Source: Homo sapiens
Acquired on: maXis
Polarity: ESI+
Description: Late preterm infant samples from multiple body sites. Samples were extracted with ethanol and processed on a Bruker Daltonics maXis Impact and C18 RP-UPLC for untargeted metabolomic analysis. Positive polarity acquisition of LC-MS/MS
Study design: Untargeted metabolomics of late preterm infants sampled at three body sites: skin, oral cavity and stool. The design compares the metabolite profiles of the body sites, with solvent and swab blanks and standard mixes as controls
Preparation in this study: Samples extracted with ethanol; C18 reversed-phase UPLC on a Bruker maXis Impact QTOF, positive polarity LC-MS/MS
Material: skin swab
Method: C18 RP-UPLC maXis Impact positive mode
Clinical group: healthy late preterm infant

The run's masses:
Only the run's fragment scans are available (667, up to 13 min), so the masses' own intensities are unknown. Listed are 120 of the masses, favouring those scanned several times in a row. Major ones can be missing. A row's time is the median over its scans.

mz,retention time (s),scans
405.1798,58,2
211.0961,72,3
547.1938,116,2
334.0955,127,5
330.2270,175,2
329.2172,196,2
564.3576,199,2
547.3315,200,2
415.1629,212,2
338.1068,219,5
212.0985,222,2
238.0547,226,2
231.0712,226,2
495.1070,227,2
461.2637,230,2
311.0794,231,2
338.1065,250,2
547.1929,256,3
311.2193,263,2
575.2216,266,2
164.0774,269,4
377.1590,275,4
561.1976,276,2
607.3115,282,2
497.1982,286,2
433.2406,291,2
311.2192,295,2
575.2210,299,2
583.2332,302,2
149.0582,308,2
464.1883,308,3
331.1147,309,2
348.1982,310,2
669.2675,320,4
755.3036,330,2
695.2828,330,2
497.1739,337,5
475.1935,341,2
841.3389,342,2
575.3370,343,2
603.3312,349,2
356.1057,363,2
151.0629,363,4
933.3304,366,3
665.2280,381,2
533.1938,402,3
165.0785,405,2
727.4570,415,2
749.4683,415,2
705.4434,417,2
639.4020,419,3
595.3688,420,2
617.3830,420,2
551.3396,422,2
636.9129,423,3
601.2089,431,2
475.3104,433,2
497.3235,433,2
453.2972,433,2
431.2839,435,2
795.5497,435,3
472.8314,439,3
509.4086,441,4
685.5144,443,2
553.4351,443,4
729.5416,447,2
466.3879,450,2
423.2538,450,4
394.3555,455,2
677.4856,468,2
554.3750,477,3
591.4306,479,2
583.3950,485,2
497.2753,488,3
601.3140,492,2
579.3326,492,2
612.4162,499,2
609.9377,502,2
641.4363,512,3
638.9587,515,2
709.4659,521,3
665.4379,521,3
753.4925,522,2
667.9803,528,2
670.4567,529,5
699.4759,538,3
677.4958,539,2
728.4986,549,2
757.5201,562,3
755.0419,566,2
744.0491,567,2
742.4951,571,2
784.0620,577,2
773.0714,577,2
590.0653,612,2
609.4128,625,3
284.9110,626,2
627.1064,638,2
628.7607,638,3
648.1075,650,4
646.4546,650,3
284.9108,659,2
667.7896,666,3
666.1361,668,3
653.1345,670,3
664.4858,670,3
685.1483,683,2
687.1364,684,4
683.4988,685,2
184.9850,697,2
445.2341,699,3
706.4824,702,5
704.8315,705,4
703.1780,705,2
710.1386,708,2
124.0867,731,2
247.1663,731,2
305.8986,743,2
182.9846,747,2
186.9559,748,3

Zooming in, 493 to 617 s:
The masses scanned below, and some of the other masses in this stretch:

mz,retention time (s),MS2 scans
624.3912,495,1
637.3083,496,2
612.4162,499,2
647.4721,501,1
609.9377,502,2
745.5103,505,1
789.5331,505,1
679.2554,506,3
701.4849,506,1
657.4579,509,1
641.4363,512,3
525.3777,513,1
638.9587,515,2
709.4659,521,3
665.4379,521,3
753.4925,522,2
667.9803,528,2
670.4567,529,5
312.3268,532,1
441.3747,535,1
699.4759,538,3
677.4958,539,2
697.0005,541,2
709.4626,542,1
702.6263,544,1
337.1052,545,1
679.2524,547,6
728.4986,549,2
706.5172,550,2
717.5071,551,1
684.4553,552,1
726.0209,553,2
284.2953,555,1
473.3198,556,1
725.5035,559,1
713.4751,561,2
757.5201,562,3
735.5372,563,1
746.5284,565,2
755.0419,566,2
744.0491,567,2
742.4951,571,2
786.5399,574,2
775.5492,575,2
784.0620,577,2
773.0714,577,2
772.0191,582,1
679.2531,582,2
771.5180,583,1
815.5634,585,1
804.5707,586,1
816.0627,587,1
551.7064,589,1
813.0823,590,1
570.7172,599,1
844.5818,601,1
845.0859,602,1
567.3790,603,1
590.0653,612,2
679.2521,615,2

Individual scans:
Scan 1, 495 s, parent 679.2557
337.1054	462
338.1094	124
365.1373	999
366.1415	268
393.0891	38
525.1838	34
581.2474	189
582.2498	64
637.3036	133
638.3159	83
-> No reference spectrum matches. Formula candidates: C33H43O15+ 0.13.

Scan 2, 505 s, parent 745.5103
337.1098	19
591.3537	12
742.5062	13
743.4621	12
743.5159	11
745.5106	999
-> Ion formula probably C38H74NaO12+. Another ion of the same compound would help confirm this.

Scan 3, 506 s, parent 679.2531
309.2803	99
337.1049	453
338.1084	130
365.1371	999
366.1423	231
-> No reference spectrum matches. Formula candidates: C40H39O10+ 0.13.

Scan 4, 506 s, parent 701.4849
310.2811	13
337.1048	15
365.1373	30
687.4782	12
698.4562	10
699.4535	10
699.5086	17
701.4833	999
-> Ion formula probably C36H70NaO11+. A better scan would help confirm this.

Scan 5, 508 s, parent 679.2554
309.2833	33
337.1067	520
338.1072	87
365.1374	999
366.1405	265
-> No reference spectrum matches. Formula candidates: C40H39O10+ 0.21; C33H43O15+ 0.09.

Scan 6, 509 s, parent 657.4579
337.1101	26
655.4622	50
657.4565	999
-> The ion is C34H66NaO10+. A better scan would help confirm this.

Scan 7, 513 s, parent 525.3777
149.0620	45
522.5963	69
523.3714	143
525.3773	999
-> Ion formula probably C28H54NaO7+. A better scan would help confirm this.

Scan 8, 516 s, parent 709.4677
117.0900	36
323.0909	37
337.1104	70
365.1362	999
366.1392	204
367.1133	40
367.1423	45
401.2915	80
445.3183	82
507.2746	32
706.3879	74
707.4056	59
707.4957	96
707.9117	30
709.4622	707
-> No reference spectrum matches. Formula candidates: C43H65O8+ 0.20.

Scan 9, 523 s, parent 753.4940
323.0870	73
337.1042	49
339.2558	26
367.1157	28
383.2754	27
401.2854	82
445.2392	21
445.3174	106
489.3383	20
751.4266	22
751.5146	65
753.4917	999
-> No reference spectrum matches. Formula candidates: C38H74O12P+ 0.13; C45H69O9+ 0.10.

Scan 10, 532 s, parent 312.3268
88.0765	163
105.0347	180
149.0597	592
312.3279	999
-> The ion is C20H42NO+. A better scan would help confirm this.

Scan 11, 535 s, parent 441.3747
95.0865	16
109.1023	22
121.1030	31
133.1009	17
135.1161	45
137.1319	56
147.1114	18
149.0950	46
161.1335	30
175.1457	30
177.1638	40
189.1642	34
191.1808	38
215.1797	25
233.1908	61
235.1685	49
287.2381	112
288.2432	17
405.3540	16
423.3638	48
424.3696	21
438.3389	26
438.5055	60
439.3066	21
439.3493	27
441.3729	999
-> [M+H]+ of C30H48O2; probably 11-oxo-alpha-amyrin, CC1CCC2(C)CCC3(C)C(=CC(=O)C4C5(C)CCC(O)C(C)(C)C5CCC43C)C2C1C or a near isomer. (p = 0.75).
Peak assignments: 441.3729: C30H49O2+ (precursor); 423.3638: C30H47O+ (loss of H2O); 405.3540: C30H45+ (loss of 2 H2O); 287.2381: C20H31O+ (loss of C10H18O); 235.1685: C15H23O2+; 233.1908: C16H25O+; 215.1797: C16H23+; 191.1808: C14H23+; 189.1642: C14H21+; 177.1638: C13H21+; 161.1335: C12H17+; 149.0950: C10H13O+; 137.1319: C10H17+; 135.1161: C10H15+; 133.1009: C10H13+; 121.1030: C9H13+; 109.1023: C8H13+; 95.0865: C7H11+
Structure candidates for C30H48O2 [M+H]+, most likely first: 11-oxo-alpha-amyrin, CC1CCC2(C)CCC3(C)C(=CC(=O)C4C5(C)CCC(O)C(C)(C)C5CCC43C)C2C1C, p=36%; 11-oxo-beta-amyrin, CC1(C)CCC2(C)CCC3(C)C(=CC(=O)C4C5(C)CCC(O)C(C)(C)C5CCC43C)C2C1, p=16%; other, p=48%

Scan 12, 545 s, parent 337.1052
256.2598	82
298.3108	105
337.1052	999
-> Ion formula probably C18H18NaO5+. A better scan would help confirm this.

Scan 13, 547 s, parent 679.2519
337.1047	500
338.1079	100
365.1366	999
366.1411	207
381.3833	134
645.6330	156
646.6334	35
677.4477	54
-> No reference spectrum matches. Formula: undetermined.

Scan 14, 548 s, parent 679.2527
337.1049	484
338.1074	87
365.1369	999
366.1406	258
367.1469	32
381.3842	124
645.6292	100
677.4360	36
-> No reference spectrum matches. Formula: undetermined.

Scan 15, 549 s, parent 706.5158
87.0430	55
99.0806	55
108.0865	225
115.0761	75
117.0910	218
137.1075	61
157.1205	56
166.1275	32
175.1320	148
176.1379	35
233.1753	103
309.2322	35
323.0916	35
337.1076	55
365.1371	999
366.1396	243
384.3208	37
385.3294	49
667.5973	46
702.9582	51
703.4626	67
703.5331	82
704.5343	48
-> Ion formula probably C41H73NO6P+. Another ion of the same compound would help confirm this.

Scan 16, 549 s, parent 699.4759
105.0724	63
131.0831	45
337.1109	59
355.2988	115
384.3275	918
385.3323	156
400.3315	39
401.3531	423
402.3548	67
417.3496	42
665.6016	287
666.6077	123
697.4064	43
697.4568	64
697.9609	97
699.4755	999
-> A weak lead: PC 30:4, C38H68NO8P, [M+H]+. What was isolated is the M+1 isotope of that ion. (p = 0.64)

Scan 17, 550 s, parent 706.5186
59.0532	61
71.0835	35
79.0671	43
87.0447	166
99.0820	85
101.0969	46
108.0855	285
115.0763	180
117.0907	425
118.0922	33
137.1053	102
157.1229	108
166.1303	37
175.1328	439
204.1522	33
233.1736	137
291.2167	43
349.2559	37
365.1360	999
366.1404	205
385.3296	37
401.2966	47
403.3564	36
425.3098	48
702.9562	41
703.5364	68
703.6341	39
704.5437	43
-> Ion formula probably C41H73NO6P+. Another ion of the same compound would help confirm this.

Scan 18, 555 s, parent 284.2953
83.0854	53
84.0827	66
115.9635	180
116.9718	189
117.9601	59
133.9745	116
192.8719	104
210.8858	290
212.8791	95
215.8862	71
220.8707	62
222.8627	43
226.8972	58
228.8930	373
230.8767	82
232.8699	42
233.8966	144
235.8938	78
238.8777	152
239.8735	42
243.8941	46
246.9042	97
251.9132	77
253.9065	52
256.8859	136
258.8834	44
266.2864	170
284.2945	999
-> Ion formula probably C18H38NO+. A better scan would help confirm this. Some main peaks are unassigned, so the spectrum may be mixed.

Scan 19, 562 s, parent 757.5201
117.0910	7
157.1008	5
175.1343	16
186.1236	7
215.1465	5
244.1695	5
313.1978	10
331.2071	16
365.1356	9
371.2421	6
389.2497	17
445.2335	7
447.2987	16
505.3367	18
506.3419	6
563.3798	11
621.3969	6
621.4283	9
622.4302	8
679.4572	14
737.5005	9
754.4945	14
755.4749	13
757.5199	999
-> Ion formula probably C42H75N2NaO6P+. Another ion of the same compound would help confirm this. (p = 0.76).
Peak assignments: 757.5199: C42H75N2NaO6P+ (precursor); 186.1236: C11H17NNa+; 117.0910: C6H13O2+

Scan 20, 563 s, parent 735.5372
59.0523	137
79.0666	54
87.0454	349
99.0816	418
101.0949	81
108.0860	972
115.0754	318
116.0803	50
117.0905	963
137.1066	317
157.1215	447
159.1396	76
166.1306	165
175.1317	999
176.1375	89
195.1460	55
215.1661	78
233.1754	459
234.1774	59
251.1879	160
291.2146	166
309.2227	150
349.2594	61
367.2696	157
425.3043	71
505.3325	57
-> Ion formula probably C42H76N2O6P+. A better scan would help confirm this. (p = 0.77).
Peak assignments: 367.2696: C17H40N2O4P+; 175.1317: C9H19O3+; 159.1396: C9H19O2+; 157.1215: C9H17O2+; 137.1066: C8H13N2+; 117.0905: C6H13O2+; 115.0754: C6H11O2+; 101.0949: C6H13O+; 99.0816: C6H11O+; 87.0454: C4H7O2+

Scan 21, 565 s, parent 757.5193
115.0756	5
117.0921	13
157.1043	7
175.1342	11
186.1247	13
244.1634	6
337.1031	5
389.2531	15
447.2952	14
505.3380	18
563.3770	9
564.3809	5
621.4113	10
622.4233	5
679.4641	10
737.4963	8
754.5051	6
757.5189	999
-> Ion formula probably C42H75N2NaO6P+. Another ion of the same compound would help confirm this. (p = 0.81).
Peak assignments: 757.5189: C42H75N2NaO6P+ (precursor); 186.1247: C11H17NNa+; 117.0921: C6H13O2+; 115.0756: C6H11O2+

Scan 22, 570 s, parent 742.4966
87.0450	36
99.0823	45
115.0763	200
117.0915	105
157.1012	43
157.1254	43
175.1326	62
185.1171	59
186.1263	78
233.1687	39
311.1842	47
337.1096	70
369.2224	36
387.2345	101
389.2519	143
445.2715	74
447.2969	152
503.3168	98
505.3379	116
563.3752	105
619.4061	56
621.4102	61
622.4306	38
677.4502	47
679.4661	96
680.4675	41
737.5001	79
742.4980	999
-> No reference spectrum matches. Formula candidates: C40H73NO9P+ 0.08. Fragments with one fitting formula: 99.0823 C6H11O+, 87.0450 C4H7O2+.

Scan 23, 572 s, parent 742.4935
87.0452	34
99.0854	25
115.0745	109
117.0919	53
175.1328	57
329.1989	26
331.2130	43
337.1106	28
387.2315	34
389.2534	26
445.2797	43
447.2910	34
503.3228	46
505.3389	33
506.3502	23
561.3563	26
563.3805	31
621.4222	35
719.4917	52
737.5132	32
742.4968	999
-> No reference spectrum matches. Formula candidates: C43H68NO9+ 0.11. Fragments with one fitting formula: 87.0452 C4H7O2+.

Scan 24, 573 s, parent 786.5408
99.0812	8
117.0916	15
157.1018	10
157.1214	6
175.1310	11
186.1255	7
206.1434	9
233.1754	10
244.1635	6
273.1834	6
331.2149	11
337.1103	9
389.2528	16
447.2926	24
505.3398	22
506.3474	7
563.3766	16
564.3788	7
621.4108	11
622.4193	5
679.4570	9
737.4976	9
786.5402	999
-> Likely the lipid PC O-36:6 (C44H78NO7P, [M+Na]+). Another ion of the same compound would help confirm this. (p = 0.74).
Peak assignments: 786.5402: C44H78NNaO7P+ (precursor); 233.1754: C12H25O4+; 186.1255: C11H17NNa+; 157.1214: C9H17O2+; 157.1018: C12H13+; 117.0916: C6H13O2+; 99.0812: C6H11O+

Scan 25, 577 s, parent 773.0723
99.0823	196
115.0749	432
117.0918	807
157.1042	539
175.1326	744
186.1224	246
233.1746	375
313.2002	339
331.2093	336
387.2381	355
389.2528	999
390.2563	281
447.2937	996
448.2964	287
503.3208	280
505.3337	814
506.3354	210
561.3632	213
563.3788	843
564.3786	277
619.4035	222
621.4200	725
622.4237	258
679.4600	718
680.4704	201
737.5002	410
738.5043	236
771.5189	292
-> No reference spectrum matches. Formula: undetermined. Fragments with one fitting formula: 99.0823 C6H11O+.

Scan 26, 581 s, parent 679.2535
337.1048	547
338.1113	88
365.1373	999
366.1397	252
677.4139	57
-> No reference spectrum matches. Formula candidates: C40H39O10+ 0.10.

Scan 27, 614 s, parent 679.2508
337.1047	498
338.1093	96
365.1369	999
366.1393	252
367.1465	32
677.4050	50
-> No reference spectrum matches. Formula candidates: C38H40NaO10+ 0.10; C40H39O10+ 0.09.

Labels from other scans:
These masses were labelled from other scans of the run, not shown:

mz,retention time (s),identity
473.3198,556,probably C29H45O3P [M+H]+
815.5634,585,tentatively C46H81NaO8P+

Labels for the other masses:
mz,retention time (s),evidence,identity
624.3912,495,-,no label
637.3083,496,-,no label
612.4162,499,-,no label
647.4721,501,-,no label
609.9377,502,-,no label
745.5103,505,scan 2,tentatively C38H74NaO12+
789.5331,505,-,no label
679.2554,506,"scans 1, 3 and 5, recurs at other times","no label (perhaps background, or a peak's tail)"
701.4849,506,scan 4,tentatively C36H70NaO11+
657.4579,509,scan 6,probably C34H66NaO10+
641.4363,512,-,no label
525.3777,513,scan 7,tentatively C28H54NaO7+
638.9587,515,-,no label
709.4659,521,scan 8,no label
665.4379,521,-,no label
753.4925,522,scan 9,no label
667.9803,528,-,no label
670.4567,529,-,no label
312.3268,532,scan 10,probably C20H42NO+
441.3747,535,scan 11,"likely 11-oxo-alpha-amyrin or an isomer, C30H48O2 [M+H]+"
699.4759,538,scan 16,perhaps an isotope peak of C38H69NO8P+
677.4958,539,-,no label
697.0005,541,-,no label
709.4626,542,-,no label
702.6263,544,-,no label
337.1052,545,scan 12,tentatively C18H18NaO5+
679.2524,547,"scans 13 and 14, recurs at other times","no label (perhaps background, or a peak's tail)"
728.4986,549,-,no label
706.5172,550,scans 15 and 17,tentatively C41H73NO6P+
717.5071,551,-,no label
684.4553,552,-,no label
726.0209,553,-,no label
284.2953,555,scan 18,tentatively C18H38NO+ (the spectrum may be mixed)
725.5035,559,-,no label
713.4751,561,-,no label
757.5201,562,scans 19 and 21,tentatively C42H75N2NaO6P+
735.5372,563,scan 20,tentatively C42H76N2O6P+
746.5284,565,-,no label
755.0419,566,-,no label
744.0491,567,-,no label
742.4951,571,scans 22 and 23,no label
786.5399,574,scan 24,"likely PC O-36:6, C44H78NO7P [M+Na]+"
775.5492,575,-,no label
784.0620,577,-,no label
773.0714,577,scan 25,no label
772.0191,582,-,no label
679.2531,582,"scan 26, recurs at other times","no label (perhaps background, or a peak's tail)"
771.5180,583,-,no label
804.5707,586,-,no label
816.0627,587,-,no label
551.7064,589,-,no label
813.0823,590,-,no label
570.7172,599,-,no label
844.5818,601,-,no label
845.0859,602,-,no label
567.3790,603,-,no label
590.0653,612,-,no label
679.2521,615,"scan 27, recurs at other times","no label (perhaps background, or a peak's tail)"